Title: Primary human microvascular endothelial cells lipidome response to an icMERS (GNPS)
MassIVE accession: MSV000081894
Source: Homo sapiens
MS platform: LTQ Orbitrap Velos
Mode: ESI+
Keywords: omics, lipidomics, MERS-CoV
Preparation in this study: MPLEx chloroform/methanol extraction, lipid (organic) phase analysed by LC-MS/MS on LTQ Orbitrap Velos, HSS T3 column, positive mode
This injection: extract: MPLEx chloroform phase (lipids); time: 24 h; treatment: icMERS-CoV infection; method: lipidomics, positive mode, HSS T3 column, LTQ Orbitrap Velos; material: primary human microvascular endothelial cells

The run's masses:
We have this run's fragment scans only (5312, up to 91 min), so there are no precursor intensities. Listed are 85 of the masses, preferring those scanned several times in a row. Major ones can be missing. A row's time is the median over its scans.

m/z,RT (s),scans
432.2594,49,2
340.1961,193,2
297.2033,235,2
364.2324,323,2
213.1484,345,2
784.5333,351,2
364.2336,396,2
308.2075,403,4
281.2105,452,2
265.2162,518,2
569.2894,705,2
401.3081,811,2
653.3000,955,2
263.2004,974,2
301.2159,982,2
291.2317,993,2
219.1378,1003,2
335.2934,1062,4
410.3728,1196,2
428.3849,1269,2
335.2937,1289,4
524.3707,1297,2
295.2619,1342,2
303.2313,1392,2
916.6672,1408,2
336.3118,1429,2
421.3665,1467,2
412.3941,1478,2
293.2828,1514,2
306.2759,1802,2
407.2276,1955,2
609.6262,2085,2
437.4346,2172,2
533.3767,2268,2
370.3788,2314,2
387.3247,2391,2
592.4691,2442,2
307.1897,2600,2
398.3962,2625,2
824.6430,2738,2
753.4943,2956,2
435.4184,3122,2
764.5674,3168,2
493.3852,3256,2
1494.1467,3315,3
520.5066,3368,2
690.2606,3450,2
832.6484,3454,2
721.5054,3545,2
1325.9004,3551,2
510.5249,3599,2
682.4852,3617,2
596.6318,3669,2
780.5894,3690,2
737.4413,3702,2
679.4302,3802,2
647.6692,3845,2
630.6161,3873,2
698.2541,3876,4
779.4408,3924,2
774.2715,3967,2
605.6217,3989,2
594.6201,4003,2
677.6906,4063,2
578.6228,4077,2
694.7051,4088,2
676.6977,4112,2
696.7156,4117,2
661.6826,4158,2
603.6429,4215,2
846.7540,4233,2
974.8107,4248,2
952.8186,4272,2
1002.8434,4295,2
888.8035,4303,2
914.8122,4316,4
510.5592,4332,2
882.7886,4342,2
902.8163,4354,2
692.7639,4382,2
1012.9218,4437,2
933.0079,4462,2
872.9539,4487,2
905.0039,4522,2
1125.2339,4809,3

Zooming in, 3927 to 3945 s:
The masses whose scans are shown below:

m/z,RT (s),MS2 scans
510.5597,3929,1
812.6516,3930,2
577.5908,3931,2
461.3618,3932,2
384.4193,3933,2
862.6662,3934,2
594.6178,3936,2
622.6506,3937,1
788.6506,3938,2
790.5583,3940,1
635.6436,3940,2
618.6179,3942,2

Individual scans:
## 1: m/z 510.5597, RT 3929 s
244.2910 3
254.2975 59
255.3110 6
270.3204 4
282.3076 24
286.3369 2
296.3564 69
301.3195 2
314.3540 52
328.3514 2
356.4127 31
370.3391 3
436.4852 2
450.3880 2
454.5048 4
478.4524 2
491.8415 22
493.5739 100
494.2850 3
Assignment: The ion is C34H72NO+. A better scan would help confirm this.

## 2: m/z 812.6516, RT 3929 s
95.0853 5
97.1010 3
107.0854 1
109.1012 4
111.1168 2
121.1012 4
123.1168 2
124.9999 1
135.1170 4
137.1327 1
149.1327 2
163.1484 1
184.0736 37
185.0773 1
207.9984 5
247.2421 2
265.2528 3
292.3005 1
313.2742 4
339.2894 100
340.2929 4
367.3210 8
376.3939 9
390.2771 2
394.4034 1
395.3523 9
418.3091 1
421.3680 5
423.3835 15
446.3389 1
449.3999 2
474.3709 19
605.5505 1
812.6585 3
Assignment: Ion C47H91NO7P+, likely [M+H]+ of C47H90NO7P; structure open. (p = 0.99). Class: Glycerophospholipids.
Peak assignments:
812.6585 = precursor
474.3709 = C26H53NO4P+
423.3835 = C27H51O3+
421.3680 = C27H49O3+
395.3523 = C25H47O3+
376.3939 = C26H50N+
367.3210 = C23H43O3+
339.2894 = C21H39O3+
184.0736 = C5H15NO4P+
109.1012 = C8H13+
95.0853 = C7H11+

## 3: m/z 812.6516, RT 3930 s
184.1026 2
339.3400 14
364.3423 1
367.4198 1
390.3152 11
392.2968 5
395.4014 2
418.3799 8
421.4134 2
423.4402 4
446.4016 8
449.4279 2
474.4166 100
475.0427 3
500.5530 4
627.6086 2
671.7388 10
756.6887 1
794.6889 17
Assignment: The ion is C47H91NO7P+. A better scan would help confirm this.

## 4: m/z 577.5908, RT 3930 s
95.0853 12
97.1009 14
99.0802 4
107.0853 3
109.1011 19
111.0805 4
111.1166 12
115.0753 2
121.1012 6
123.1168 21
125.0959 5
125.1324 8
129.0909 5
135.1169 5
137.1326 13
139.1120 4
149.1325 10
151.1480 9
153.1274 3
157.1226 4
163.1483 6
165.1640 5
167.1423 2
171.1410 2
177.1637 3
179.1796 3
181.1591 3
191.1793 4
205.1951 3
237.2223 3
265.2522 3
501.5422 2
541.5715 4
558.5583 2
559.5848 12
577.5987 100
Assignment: Tentative formulas, best first: C39H77O2+, score 0.87. If right, neutral C39H76O2, [M+H]+. Under C39H77O2+: fragments: 541.5715 C39H73+, 265.2522 C18H33O+, 237.2223 C16H29O+, 205.1951 C15H25+, 191.1793 C14H23+, 181.1591 C12H21O+, 179.1796 C13H23+, 177.1637 C13H21+, 167.1423 C11H19O+, 165.1640 C12H21+, 163.1483 C12H19+, 157.1226 C9H17O2+, 153.1274 C10H17O+, 151.1480 C11H19+, 149.1325 C11H17+, 139.1120 C9H15O+, 137.1326 C10H17+, 135.1169 C10H15+, 129.0909 C7H13O2+, 125.1324 C9H17+, 125.0959 C8H13O+, 123.1168 C9H15+, 121.1012 C9H13+, 115.0753 C6H11O2+, 111.1166 C8H15+, 111.0805 C7H11O+, 109.1011 C8H13+, 107.0853 C8H11+, 99.0802 C6H11O+, 97.1009 C7H13+, 95.0853 C7H11+. Losses from the precursor: 2 H2O to 541.5715.

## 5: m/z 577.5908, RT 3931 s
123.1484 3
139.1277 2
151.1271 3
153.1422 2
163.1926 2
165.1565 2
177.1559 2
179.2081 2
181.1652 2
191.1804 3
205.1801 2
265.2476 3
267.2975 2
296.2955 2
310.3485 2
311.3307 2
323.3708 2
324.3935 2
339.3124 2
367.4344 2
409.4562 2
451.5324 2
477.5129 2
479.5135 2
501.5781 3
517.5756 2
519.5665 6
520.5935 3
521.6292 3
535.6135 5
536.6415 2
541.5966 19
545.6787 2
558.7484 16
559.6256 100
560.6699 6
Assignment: Ion formula probably C39H77O2+. A better scan would help confirm this.

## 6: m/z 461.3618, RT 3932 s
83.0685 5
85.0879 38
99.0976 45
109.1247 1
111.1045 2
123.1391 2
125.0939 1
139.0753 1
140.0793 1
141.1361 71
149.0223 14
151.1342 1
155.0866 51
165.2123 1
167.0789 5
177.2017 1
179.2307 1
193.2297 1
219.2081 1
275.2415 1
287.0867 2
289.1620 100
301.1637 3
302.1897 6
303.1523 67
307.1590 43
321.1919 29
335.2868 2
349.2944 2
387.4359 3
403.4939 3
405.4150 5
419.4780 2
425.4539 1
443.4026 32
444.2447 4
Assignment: The ion is C29H49O4+. A better scan would help confirm this. Some main peaks are unassigned, so the spectrum may be mixed.

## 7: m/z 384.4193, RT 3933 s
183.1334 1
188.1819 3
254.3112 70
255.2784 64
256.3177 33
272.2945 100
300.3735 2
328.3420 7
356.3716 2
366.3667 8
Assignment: Ion formula probably C25H54NO+.

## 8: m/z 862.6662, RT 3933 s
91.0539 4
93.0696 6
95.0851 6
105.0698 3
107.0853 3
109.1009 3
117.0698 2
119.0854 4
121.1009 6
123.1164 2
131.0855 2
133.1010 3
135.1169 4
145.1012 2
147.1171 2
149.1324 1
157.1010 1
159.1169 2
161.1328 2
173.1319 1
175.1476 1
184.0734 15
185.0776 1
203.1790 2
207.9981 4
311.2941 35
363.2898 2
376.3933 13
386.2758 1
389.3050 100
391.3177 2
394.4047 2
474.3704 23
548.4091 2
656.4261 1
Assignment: The ion is C51H93NO7P+. (p = 0.95). Class: Glycerophospholipids.
Peak assignments:
474.3704 = C26H53NO4P+
389.3050 = C25H41O3+
376.3933 = C26H50N+
311.2941 = C20H39O2+
184.0734 = C5H15NO4P+
121.1009 = C9H13+
95.0851 = C7H11+
93.0696 = C7H9+

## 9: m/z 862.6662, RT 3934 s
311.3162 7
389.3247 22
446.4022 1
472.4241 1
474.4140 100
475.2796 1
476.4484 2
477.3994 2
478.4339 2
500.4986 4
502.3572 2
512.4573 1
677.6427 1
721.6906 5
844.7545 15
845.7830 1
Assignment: The ion is C51H93NO7P+. A better scan would help confirm this.

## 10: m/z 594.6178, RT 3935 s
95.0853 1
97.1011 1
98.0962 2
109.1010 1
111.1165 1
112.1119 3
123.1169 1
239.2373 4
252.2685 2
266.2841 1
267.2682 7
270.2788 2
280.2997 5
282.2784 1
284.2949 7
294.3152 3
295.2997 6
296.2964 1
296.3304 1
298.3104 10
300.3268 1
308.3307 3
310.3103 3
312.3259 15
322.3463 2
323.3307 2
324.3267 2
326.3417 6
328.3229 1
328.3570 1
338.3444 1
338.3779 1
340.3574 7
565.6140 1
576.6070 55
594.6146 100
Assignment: Ion C39H80NO2+, likely [M+H]+ of C39H79NO2; structure open. (p = 0.88).
Peak assignments:
594.6146 = precursor
576.6070 = C39H78NO+ loss of H2O
340.3574 = C22H46NO+
326.3417 = C21H44NO+
323.3307 = C22H43O+
312.3259 = C20H42NO+
310.3103 = C20H40NO+
308.3307 = C21H42N+
298.3104 = C19H40NO+
295.2997 = C20H39O+
294.3152 = C20H40N+
284.2949 = C18H38NO+
280.2997 = C19H38N+
267.2682 = C18H35O+
239.2373 = C16H31O+
112.1119 = C7H14N+
98.0962 = C6H12N+

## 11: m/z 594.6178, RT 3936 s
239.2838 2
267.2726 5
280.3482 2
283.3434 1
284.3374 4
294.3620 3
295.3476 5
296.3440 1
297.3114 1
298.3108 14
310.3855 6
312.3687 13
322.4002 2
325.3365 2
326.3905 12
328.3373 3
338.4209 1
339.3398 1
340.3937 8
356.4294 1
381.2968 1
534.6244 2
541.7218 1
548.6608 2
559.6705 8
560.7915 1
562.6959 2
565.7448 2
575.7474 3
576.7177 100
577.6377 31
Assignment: The ion is C39H80NO2+. A better scan would help confirm this. Some main peaks are unassigned, so the spectrum may be mixed.

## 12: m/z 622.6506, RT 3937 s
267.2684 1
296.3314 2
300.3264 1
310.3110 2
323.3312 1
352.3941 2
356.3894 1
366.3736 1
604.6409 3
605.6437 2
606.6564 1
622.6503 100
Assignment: The ion is C41H84NO2+. (p = 0.94).
Peak assignments:
622.6503 = precursor
604.6409 = C41H82NO+ loss of H2O
366.3736 = C24H48NO+
356.3894 = C23H50NO+
352.3941 = C24H50N+
323.3312 = C22H43O+
310.3110 = C20H40NO+
300.3264 = C19H42NO+
296.3314 = C20H42N+
267.2684 = C18H35O+

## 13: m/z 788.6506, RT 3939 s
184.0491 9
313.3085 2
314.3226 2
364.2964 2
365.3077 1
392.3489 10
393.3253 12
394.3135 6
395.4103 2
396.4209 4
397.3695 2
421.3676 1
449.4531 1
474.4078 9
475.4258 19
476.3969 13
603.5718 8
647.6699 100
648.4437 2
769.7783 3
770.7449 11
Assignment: The ion is C45H91NO7P+. A better scan would help confirm this. (p = 0.95).
Peak assignments:
647.6699 = C44H87O2+
603.5718 = C40H75O3+
475.4258 = C28H60O3P+
474.4078 = C27H57NO3P+
396.4209 = C26H54NO+
393.3253 = C24H43NO3+•

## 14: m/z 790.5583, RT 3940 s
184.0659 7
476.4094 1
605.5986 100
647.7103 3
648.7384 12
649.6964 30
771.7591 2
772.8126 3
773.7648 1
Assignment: Ion formula probably C42H81NO10P+. A better scan would help confirm this.

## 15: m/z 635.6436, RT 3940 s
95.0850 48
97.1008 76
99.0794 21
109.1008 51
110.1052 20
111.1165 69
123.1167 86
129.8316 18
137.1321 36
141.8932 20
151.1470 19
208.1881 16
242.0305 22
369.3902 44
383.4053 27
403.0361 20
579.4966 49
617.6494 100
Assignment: Ion formula probably C41H83N2O2+. This ion alone may not settle the call.

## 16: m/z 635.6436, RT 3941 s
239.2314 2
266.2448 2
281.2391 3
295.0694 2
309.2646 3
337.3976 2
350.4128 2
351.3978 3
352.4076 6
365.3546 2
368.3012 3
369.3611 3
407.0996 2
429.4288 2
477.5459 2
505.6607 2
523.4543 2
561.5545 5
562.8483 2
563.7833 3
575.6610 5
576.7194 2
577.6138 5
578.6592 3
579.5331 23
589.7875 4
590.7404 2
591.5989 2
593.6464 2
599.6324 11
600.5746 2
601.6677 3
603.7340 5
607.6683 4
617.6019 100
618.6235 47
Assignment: Likely inorganic or metal-containing ion. (p = 0.65)

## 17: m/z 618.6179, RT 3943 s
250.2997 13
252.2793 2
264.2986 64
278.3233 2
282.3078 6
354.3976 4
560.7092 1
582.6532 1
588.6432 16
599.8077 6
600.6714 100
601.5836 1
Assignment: The ion is C41H80NO2+. A better scan would help confirm this. Some main peaks are unassigned, so the spectrum may be mixed.

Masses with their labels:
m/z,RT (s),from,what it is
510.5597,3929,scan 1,probably C34H72NO+
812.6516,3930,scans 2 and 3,probably C47H90NO7P [M+H]+
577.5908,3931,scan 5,tentatively C39H77O2+
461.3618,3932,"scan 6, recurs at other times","probably C29H49O4+ (the spectrum may be mixed) (perhaps background, or a peak's tail)"
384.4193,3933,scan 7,tentatively C25H54NO+
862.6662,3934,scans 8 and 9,C51H93NO7P+
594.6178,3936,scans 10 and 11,probably C39H79NO2 [M+H]+
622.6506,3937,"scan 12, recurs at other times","C41H84NO2+ (perhaps background, or a peak's tail)"
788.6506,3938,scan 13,probably C45H91NO7P+
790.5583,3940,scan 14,tentatively C42H81NO10P+
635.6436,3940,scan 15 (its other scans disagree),tentatively C41H83N2O2+
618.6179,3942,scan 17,probably C41H80NO2+ (the spectrum may be mixed)